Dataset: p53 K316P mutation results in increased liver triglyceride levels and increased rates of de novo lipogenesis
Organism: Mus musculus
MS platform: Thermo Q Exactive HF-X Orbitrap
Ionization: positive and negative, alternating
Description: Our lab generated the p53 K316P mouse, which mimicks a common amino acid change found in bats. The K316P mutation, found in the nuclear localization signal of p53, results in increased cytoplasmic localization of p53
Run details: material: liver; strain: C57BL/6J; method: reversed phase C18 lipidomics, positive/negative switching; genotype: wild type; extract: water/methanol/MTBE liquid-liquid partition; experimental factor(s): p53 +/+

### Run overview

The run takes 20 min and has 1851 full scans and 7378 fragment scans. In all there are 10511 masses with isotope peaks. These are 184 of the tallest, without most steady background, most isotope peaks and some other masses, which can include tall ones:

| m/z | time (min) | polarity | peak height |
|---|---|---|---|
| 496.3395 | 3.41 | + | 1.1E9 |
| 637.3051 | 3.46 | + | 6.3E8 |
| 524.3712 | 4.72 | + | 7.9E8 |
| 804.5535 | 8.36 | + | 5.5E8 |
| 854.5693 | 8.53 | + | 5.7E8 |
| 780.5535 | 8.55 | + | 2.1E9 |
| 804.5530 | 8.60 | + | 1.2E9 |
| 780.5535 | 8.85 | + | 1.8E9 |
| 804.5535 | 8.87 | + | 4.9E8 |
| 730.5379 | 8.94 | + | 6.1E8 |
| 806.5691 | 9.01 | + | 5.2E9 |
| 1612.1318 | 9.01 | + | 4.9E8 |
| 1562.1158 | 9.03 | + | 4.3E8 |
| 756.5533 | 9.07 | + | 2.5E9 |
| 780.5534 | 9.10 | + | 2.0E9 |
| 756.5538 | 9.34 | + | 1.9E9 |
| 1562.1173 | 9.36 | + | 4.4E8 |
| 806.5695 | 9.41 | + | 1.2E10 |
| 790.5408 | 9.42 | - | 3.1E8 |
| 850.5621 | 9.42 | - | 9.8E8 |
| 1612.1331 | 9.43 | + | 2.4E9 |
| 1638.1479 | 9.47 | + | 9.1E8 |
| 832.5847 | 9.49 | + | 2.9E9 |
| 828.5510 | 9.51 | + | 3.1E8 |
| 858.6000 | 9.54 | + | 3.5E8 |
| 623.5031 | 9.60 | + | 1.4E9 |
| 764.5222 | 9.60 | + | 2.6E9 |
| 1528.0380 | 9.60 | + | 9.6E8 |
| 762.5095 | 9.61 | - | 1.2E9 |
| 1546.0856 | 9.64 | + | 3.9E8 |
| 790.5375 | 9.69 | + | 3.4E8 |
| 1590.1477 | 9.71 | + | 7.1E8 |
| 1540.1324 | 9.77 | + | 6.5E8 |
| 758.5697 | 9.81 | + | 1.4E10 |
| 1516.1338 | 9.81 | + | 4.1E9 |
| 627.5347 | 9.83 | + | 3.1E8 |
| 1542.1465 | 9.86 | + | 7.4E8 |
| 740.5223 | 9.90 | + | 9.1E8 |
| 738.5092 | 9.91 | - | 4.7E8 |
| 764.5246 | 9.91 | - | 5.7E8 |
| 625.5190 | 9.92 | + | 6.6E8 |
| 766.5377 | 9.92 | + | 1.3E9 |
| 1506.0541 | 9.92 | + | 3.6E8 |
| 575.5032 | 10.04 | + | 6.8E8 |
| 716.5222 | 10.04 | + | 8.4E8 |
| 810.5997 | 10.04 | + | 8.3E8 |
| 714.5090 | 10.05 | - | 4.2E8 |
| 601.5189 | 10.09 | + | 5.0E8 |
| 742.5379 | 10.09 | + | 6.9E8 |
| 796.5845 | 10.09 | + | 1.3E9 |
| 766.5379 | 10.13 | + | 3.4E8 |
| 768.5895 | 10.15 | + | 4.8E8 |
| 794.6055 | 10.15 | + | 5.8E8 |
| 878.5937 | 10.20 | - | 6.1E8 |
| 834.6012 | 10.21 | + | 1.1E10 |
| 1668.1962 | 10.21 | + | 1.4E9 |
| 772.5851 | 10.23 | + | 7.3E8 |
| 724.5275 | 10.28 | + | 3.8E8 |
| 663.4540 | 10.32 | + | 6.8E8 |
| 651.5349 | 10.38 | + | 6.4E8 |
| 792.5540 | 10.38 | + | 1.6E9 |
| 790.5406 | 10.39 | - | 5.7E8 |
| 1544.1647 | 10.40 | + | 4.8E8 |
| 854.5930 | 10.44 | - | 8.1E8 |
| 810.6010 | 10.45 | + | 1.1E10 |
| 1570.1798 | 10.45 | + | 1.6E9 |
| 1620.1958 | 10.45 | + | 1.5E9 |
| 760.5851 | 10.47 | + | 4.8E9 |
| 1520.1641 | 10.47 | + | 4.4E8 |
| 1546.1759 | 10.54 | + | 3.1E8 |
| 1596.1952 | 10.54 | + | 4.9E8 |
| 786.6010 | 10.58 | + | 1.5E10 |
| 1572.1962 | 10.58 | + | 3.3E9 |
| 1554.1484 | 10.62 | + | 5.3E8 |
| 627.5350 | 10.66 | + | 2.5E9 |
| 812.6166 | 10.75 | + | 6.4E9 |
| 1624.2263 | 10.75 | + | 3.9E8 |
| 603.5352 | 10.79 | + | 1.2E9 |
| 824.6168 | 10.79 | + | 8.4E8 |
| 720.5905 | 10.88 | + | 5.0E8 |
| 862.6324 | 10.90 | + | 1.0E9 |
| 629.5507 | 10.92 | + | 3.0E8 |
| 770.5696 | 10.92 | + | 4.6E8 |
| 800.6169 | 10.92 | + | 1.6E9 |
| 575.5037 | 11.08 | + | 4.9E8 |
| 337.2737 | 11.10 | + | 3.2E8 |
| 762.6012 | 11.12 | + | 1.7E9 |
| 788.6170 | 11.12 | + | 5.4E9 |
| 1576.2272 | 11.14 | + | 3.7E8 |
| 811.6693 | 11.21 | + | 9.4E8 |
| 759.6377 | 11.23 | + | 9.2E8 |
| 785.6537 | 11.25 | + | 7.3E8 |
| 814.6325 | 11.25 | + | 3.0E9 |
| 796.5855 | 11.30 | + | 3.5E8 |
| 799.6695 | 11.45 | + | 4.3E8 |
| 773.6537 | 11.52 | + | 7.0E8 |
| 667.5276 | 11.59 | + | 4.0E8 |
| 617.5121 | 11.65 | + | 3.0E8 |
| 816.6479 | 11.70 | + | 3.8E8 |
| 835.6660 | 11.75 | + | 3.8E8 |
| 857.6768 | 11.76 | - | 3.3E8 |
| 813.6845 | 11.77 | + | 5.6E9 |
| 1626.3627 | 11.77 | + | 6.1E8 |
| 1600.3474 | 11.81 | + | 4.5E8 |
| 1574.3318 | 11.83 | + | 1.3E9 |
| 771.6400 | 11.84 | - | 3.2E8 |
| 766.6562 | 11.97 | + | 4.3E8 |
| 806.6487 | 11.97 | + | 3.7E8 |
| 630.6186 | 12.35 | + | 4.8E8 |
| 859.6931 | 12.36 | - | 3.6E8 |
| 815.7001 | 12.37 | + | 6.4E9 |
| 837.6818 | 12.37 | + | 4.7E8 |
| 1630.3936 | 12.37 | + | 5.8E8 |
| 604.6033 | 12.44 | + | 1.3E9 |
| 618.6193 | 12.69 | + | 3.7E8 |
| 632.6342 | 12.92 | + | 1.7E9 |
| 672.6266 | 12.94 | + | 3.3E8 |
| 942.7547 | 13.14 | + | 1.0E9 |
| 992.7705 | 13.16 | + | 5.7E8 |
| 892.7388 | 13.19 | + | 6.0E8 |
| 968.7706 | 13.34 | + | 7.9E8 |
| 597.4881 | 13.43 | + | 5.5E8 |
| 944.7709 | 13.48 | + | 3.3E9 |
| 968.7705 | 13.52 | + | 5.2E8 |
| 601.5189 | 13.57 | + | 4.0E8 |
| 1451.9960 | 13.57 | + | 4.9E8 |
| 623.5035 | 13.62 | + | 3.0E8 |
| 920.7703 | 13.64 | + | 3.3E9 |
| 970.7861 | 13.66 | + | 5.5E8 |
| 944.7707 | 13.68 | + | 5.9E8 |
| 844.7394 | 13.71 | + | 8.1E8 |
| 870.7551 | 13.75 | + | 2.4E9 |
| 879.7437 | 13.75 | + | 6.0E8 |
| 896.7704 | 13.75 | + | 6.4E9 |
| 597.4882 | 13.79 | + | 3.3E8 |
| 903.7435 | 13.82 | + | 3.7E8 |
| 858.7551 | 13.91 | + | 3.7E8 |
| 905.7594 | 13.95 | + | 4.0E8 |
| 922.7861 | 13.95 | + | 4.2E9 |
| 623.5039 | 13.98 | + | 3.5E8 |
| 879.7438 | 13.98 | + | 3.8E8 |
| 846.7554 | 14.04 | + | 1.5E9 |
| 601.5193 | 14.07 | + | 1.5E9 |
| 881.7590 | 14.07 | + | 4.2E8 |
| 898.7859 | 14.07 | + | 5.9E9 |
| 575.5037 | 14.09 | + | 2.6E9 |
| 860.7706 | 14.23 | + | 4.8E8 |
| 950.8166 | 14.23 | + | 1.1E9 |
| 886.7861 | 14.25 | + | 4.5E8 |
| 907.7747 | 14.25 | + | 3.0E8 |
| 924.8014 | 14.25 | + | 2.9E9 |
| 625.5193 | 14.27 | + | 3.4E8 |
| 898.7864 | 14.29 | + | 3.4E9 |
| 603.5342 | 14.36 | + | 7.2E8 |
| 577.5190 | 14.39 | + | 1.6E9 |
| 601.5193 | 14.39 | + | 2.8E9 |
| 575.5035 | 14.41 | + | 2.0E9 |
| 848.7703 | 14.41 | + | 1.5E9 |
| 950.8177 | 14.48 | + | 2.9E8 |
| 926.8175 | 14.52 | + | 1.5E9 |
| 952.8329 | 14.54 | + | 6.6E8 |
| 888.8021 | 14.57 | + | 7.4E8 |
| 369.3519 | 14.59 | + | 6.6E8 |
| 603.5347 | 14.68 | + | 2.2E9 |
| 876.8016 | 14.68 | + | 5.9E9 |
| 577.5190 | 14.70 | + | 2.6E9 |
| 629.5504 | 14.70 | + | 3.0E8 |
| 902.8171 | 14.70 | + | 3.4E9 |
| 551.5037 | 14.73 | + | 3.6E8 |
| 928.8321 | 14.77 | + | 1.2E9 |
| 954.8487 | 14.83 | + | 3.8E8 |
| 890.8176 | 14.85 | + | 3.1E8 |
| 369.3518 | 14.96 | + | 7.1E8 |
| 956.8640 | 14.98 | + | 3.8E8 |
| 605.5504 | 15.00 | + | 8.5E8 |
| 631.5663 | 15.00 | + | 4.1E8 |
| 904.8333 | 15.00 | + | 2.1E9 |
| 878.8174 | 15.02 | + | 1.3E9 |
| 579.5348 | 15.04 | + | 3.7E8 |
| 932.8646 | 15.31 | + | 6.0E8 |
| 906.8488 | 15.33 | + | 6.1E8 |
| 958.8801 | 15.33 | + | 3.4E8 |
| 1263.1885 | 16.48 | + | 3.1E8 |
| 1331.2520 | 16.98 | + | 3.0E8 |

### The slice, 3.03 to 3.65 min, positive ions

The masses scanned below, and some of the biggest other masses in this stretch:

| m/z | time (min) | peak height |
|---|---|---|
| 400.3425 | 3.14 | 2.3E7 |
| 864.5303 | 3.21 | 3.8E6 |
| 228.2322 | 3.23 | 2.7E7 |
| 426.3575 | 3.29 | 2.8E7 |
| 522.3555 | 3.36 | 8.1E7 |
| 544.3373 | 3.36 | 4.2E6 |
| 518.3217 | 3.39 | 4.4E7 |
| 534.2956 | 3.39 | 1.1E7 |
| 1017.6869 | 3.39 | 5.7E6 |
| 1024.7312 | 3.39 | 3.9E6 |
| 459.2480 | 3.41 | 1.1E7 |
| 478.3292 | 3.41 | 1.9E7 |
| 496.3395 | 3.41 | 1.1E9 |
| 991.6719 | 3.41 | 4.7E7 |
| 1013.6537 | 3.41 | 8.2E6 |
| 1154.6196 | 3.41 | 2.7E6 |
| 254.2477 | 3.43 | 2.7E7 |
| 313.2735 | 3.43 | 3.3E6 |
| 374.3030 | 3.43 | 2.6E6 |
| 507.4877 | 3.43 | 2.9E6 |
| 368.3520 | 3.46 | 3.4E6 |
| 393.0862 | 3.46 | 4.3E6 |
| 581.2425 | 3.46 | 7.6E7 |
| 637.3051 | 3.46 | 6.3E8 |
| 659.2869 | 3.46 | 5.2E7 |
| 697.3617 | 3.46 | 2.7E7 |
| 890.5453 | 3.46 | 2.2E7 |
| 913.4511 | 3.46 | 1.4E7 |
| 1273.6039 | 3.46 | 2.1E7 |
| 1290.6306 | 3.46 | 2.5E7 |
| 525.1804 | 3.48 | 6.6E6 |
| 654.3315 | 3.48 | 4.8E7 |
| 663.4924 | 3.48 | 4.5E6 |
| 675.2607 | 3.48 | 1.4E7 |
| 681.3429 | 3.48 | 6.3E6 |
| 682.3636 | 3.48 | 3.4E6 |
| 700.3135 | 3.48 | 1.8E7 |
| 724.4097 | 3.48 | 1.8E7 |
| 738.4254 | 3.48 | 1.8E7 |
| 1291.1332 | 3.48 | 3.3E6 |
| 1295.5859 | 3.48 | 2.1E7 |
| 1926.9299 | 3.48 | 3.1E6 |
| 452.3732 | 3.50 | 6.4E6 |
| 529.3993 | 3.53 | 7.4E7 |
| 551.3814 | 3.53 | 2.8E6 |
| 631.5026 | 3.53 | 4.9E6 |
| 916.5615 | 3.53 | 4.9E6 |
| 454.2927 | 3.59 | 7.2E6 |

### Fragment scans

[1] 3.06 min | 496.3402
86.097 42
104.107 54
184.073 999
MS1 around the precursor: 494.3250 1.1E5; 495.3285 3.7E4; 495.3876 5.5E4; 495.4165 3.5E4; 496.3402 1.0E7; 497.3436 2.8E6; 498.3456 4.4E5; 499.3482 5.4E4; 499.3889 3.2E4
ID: [M+H]+ of LPC 16:0, C24H50NO7P (rule-based lipid annotation). The spectrum gives chain length, not branching or attachment site.
Peaks:
86.097: C5H12N+
104.107: C5H14NO+
184.073: C5H15NO4P+

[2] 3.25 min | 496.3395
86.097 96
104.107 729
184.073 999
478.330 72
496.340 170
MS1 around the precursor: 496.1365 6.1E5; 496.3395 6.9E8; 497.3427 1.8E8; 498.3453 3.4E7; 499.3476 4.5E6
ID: Fragments are those of a lysophosphatidylcholine. Mass fits LPC 16:0, C24H50NO7P, as [M+H]+. The spectrum gives chain length, not branching or attachment site.
Peaks:
86.097: C5H12N+
104.107: C5H14NO+
184.073: C5H15NO4P+
478.330: C24H49NO6P+ loss of H2O
496.340: C24H51NO7P+ precursor

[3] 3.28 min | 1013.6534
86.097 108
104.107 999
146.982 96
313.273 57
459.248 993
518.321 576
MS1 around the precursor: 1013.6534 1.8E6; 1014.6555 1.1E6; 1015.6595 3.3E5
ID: This mass peaks at the same time as that of scan 1, and the two masses fit one molecule, C24H50NO7P, as [M+H]+ there and [2M+Na]+ here. The ion is then C48H100N2NaO14P2+.
Peaks:
86.097: C5H12N+
104.107: C5H14NO+
146.982: C2H5NaO4P+

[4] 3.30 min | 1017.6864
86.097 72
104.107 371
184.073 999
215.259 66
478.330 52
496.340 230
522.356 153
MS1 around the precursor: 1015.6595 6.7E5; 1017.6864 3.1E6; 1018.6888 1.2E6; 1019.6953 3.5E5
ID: By mass alone: 104.107 C5H14NO+, 86.097 C5H12N+. Possible markers: 104.107 (choline). No formula scored well. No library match.

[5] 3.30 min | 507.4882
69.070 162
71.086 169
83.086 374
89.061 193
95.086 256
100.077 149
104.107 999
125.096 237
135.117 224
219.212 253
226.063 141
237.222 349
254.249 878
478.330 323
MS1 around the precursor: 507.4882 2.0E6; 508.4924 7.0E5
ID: Best ion formula, uncertain: C32H63N2O2+. This ion alone may not settle the call. (p = 0.68).
Peaks:
69.070: C5H9+
71.086: C5H11+
83.086: C6H11+
95.086: C7H11+
100.077: C5H10NO+
104.107: C5H14NO+
125.096: C8H13O+
135.117: C10H15+
219.212: C16H27+
237.222: C16H29O+
254.249: C16H32NO+

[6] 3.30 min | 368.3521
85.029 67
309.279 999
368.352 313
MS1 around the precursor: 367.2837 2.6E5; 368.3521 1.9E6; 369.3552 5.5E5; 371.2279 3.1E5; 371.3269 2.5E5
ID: A weak lead: FA 18:1 ester of choline, C23H46NO2, [M]+. (p = 0.63).
Peaks:
85.029: C4H5O2+
309.279: C20H37O2+ loss of C3H9N
368.352: C23H46NO2+ precursor

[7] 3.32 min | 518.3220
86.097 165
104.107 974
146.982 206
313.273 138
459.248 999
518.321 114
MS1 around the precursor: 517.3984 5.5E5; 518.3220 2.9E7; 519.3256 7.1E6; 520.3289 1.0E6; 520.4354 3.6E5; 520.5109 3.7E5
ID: This mass peaks at the same time as that of scan 1, and together they fit one molecule, C24H50NO7P, as [M+H]+ there and [M+Na]+ here. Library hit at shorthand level: LPC 16:0 | C24H50NO7P | [M+Na]+. The spectrum gives chain length, not branching or attachment site. (lysophosphatidylcholine).
Peaks:
86.097: C5H12N+
104.107: C5H14NO+
146.982: C2H5NaO4P+
459.248: C21H41NaO7P+ loss of C3H9N
518.321: C24H50NNaO7P+ precursor

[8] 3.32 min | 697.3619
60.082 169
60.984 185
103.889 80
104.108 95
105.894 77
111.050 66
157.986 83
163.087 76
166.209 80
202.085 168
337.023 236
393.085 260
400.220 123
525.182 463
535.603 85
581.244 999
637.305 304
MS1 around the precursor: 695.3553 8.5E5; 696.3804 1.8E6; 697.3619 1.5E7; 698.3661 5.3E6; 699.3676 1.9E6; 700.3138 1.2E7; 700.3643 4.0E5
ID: By mass alone: 104.108 C5H14NO+, 60.082 C3H10N+. No formula scored well. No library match.

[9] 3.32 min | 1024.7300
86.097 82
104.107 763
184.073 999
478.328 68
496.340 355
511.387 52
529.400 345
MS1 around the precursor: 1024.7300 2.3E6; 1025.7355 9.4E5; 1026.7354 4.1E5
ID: By mass alone: 104.107 C5H14NO+, 86.097 C5H12N+. Possible markers: 104.107 (choline). No formula scored well. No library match.

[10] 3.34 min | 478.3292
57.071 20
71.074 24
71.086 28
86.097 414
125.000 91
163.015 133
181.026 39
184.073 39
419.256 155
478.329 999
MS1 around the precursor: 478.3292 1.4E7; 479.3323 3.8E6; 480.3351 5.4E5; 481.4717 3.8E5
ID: This mass peaks at the same time as that of scan 1, and together they fit one molecule, C24H50NO7P, as [M+H]+ there and [M+H-H2O]+ here. Probably LPC 16:0, C24H50NO7P, as [M+H-H2O]+. (p = 0.82).
Peaks:
57.071: C4H9+
71.086: C5H11+
86.097: C5H12N+
125.000: C2H6O4P+
163.015: C5H8O4P+
181.026: C5H10O5P+
184.073: C5H15NO4P+
419.256: C21H40O6P+ loss of C3H9N
478.329: C24H49NO6P+ precursor

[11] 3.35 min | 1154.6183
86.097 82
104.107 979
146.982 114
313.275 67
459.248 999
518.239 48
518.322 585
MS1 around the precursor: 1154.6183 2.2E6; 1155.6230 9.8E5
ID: By mass alone: 104.107 C5H14NO+, 86.097 C5H12N+. Possible markers: 104.107 (choline). No formula scored well. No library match.

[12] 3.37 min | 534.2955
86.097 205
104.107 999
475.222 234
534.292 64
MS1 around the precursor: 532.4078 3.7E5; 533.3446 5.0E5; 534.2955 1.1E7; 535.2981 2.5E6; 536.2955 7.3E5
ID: This mass peaks at the same time as that of scan 1, and together they fit one molecule, C24H50NO7P, as [M+H]+ there and [M+K]+ here. Probably LPC 16:0, C24H50NO7P, as [M+K]+. (p = 0.82).
Peaks:
86.097: C5H12N+
104.107: C5H14NO+
475.222: C21H41KO7P+ loss of C3H9N
534.292: C24H50KNO7P+ precursor

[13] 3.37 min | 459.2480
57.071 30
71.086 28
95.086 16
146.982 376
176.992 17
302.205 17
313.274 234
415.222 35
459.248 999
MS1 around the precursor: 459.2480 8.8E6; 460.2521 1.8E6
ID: Best ion formula, uncertain: C21H41NaO7P+. (p = 0.59). Likely class: Glycerophospholipids.
Candidates for C21H41O7P [M+Na]+, with the chance of each:
0.12 CCCCCCCCCCCCCCCC(=O)OCC(O)COP1(=O)OCCO1 (in silico)
0.88 not listed
Peaks:
57.071: C4H9+
71.086: C5H11+
95.086: C7H11+
146.982: C2H5NaO4P+
176.992: C3H7NaO5P+
313.274: C19H37O3+
415.222: C19H37NaO6P+ loss of C2H4O
459.248: C21H41NaO7P+ precursor

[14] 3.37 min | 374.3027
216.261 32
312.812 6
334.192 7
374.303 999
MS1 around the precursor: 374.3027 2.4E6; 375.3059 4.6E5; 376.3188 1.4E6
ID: Ion formula C22H41NNaO2+; adduct and structure open. This ion alone may not settle the call.

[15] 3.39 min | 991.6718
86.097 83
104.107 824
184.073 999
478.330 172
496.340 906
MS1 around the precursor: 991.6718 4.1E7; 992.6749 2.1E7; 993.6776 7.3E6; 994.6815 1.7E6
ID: This mass peaks at the same time as that of scan 1, and together they fit one molecule, C24H50NO7P, as [M+H]+ there and [2M+H]+ here. The ion is then C48H101N2O14P2+.
Peaks:
86.097: C5H12N+
104.107: C5H14NO+
184.073: C5H15NO4P+
478.330: C24H49NO6P+

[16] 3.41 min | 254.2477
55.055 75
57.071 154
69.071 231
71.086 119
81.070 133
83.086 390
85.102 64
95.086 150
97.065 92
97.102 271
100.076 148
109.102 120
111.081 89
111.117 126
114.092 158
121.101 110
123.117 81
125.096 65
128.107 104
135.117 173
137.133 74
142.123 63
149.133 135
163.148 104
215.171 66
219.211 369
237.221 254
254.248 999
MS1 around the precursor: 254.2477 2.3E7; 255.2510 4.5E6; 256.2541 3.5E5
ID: Likely formula C16H31NO ([M+H]+, ion C16H32NO+). (p = 0.75). Likely class: Fatty Acyls.
Peaks:
55.055: C4H7+
57.071: C4H9+
69.071: C5H9+
71.086: C5H11+
81.070: C6H9+
83.086: C6H11+
85.102: C6H13+
95.086: C7H11+
97.065: C6H9O+
97.102: C7H13+
100.076: C5H10NO+
109.102: C8H13+
111.081: C7H11O+
111.117: C8H15+
114.092: C6H12NO+
121.101: C9H13+
123.117: C9H15+
125.096: C8H13O+
128.107: C7H14NO+
135.117: C10H15+
137.133: C10H17+
142.123: C8H16NO+
219.211: C16H27+ loss of H2O + NH3
237.221: C16H29O+ loss of NH3
254.248: C16H32NO+ precursor

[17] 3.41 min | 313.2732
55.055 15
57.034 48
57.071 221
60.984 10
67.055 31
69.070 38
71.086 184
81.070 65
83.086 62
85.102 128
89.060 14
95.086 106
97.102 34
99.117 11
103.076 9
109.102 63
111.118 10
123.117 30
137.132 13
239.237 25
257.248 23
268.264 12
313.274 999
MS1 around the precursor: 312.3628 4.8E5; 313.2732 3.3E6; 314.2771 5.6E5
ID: Appears at about the same time as scan 13, which has this ion among its fragments, so it may be a piece formed before the scan. From this scan alone: Ion formula C19H37O3+; adduct and structure open. (p = 1.00). Likely class: Glycerolipids. Possibly formed in the source.
Peaks:
55.055: C4H7+
57.034: C3H5O+
57.071: C4H9+
67.055: C5H7+
69.070: C5H9+
71.086: C5H11+
81.070: C6H9+
83.086: C6H11+
85.102: C6H13+
95.086: C7H11+
97.102: C7H13+
99.117: C7H15+
103.076: C5H11O2+
109.102: C8H13+
111.118: C8H15+
123.117: C9H15+
137.132: C10H17+
239.237: C16H31O+ loss of C3H6O2
257.248: C16H33O2+ loss of C3H4O
313.274: C19H37O3+ precursor

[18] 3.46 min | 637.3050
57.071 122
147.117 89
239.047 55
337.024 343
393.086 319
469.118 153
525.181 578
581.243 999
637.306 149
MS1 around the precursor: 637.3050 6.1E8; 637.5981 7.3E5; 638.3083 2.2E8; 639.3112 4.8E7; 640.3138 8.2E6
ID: Best ion formula, uncertain: C33H51O8P2+. (p = 0.77). Likely class: Organic phosphoric acids and derivatives.
Peaks:
57.071: C4H9+
147.117: C11H15+
239.047: C11H12O4P+
337.024: C11H15O8P2+
393.086: C15H23O8P2+
469.118: C21H27O8P2+
525.181: C25H35O8P2+
581.243: C29H43O8P2+ loss of C4H8
637.306: C33H51O8P2+ precursor

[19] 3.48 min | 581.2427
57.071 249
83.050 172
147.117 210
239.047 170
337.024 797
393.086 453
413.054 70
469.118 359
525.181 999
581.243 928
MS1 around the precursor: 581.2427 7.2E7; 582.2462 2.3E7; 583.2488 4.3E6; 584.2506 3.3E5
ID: Appears at about the same time as scan 18, whose fragments include this mass, so it may be a piece broken off in the ion source. From this scan alone: Losses from the precursor: C4H8 to 525.181. By mass alone: 147.117 C11H15+, 83.050 C5H7O+, 57.071 C4H9+. No formula scored well. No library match.

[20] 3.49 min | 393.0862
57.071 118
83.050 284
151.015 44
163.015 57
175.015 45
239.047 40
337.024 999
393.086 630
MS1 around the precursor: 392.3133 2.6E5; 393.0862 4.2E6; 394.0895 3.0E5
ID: Elutes with scan 18, which has this ion among its fragments, so it may be a piece broken off in the ion source. Going by this scan only: Losses from the precursor: C4H8 to 337.024. By mass alone: 83.050 C5H7O+, 57.071 C4H9+. No formula scored well. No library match.

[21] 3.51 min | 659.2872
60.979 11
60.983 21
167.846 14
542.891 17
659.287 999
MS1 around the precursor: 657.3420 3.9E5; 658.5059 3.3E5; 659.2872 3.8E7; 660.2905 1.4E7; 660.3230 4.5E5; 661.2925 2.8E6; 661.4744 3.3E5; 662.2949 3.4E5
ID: Elutes with scan 18, and the two masses fit one molecule, C33H50O8P2, as [M+H]+ there and [M+Na]+ here. The ion is then C33H50NaO8P2+.

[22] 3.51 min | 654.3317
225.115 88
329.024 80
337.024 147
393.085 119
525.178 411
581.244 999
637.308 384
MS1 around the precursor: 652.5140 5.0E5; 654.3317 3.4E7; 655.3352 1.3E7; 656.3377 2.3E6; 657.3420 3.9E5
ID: Comes out with scan 18, and the two masses fit one molecule, C33H50O8P2, as [M+H]+ there and [M+NH4]+ here. Tentatively CC(C)(C)c1ccc(OP2(=O)OCC3(CO2)COP(=O)(Oc2ccc(C(C)(C)C)cc2C(C)(C)C)OC3)c(C(C)(C)C)c1 (C33H50O8P2, [M+NH4]+). (p = 0.65). Likely class: Organic phosphoric acids and derivatives.
Candidates for C33H50O8P2 [M+NH4]+, with the chance of each:
0.65 CC(C)(C)c1ccc(OP2(=O)OCC3(CO2)COP(=O)(Oc2ccc(C(C)(C)C)cc2C(C)(C)C)OC3)c(C(C)(C)C)c1
0.35 not listed
Peaks:
337.024: C11H15O8P2+
581.244: C29H43O8P2+ loss of C4H11N
637.308: C33H51O8P2+ loss of NH3

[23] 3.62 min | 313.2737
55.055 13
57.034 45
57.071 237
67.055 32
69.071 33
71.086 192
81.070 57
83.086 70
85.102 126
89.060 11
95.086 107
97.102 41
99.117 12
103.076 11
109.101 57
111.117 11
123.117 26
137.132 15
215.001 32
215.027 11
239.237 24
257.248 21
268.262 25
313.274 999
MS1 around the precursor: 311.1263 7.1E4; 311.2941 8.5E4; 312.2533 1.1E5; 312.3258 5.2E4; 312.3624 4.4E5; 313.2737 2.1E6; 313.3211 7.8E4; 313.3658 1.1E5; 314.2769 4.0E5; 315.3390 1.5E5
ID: This mass peaks at the same time as that of scan 13, which has this ion among its fragments, so it may be a piece broken off in the ion source. Going by this scan only: Ion formula C19H37O3+; adduct and structure open. (p = 1.00). Likely class: Glycerolipids.
Peaks:
55.055: C4H7+
57.034: C3H5O+
57.071: C4H9+
67.055: C5H7+
69.071: C5H9+
71.086: C5H11+
81.070: C6H9+
83.086: C6H11+
85.102: C6H13+
95.086: C7H11+
97.102: C7H13+
99.117: C7H15+
103.076: C5H11O2+
109.101: C8H13+
111.117: C8H15+
123.117: C9H15+
137.132: C10H17+
239.237: C16H31O+ loss of C3H6O2
257.248: C16H33O2+ loss of C3H4O
313.274: C19H37O3+ precursor

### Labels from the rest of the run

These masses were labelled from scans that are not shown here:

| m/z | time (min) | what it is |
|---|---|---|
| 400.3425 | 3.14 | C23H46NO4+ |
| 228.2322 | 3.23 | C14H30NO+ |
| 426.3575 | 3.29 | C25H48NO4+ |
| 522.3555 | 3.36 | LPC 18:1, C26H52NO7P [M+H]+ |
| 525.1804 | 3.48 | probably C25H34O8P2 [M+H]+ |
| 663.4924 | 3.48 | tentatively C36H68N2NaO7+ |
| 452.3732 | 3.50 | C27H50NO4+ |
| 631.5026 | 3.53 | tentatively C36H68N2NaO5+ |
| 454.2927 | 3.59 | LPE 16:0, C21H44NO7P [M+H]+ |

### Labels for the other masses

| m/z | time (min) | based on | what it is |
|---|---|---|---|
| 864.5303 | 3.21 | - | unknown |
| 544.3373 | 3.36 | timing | probably [M+Na]+ of the molecule that gives 522.3555 (LPC 18:1) |
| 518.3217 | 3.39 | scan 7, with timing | probably [M+Na]+ of the molecule that gives 496.3395 (LPC 16:0) |
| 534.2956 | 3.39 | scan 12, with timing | probably [M+K]+ of the molecule that gives 496.3395 (LPC 16:0) |
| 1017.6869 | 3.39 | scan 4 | unknown |
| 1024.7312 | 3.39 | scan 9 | unknown |
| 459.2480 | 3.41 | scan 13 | tentatively C21H41NaO7P+ |
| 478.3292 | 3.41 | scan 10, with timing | probably [M+H-H2O]+ of the molecule that gives 496.3395 (LPC 16:0) |
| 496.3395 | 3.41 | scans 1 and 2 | LPC 16:0, C24H50NO7P [M+H]+ |
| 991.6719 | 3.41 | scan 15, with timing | probably [2M+H]+ of the molecule that gives 496.3395 (LPC 16:0) |
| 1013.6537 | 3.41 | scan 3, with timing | probably [2M+Na]+ of the molecule that gives 496.3395 (LPC 16:0) |
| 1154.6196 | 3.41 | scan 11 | unknown |
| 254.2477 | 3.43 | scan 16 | probably C16H31NO [M+H]+ |
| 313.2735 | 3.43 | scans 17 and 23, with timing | C19H37O3+, probably an in-source fragment of the molecule that gives 459.2480 (tentatively C21H41NaO7P+) |
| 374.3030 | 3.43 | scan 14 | probably C22H41NNaO2+ |
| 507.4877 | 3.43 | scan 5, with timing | probably [2M+H]+ of the molecule that gives 254.2477 (C16H31NO) |
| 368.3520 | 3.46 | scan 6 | tentatively FA 18:1 ester of choline, C23H46NO2 [M]+ |
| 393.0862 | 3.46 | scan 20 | unknown |
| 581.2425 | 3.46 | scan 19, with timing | probably an in-source fragment of the molecule that gives 654.3315 (C33H50O8P2), usually a lab contaminant |
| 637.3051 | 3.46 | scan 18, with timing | probably [M+H]+ of the molecule that gives 654.3315 (C33H50O8P2), usually a lab contaminant |
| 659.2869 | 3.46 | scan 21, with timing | probably [M+Na]+ of the molecule that gives 654.3315 (C33H50O8P2), usually a lab contaminant |
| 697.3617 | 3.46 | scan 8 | unknown |
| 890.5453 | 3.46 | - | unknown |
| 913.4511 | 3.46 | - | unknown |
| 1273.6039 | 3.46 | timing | probably [2M+H]+ of the molecule that gives 654.3315 (C33H50O8P2), usually a lab contaminant |
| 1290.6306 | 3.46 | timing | probably [2M+NH4]+ of the molecule that gives 654.3315 (C33H50O8P2), usually a lab contaminant |
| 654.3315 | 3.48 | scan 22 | tentatively CC(C)(C)c1ccc(OP2(=O)OCC3(CO2)COP(=O)(Oc2ccc(C(C)(C)C)cc2C(C)(C)C)OC3)c(C(C)(C)C)c1, C33H50O8P2 [M+NH4]+, usually a lab contaminant |
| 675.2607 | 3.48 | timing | probably [M+K]+ of the molecule that gives 654.3315 (C33H50O8P2), usually a lab contaminant |
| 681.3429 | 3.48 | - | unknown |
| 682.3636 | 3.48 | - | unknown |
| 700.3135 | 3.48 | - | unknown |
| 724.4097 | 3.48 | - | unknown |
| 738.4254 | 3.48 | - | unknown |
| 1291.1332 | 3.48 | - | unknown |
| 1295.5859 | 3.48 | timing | probably [2M+Na]+ of the molecule that gives 654.3315 (C33H50O8P2), usually a lab contaminant |
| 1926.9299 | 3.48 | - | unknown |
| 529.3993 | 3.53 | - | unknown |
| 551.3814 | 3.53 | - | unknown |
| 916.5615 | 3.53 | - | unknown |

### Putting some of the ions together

- At 3.36 min, 2 masses probably come from one molecule, LPC 18:1 (C26H52NO7P): 522.3555 [M+H]+ and 544.3373 [M+Na]+.
- At 3.41 min, 6 masses probably come from one molecule, LPC 16:0 (C24H50NO7P): 496.3395 [M+H]+, 518.3217 [M+Na]+, 534.2956 [M+K]+, 478.3292 [M+H-H2O]+, 991.6719 [2M+H]+ and 1013.6537 [2M+Na]+.
- At 3.43 min, 2 masses probably come from one molecule, C16H31NO: 254.2477 [M+H]+ and 507.4877 [2M+H]+.
- At 3.48 min, 8 masses probably come from one molecule, tentatively CC(C)(C)c1ccc(OP2(=O)OCC3(CO2)COP(=O)(Oc2ccc(C(C)(C)C)cc2C(C)(C)C)OC3)c(C(C)(C)C)c1 (C33H50O8P2), usually a lab contaminant: 654.3315 [M+NH4]+, 637.3051 [M+H]+, 659.2869 [M+Na]+, 675.2607 [M+K]+, 1273.6039 [2M+H]+, 1295.5859 [2M+Na]+, 1290.6306 [2M+NH4]+ and 581.2425 fragment.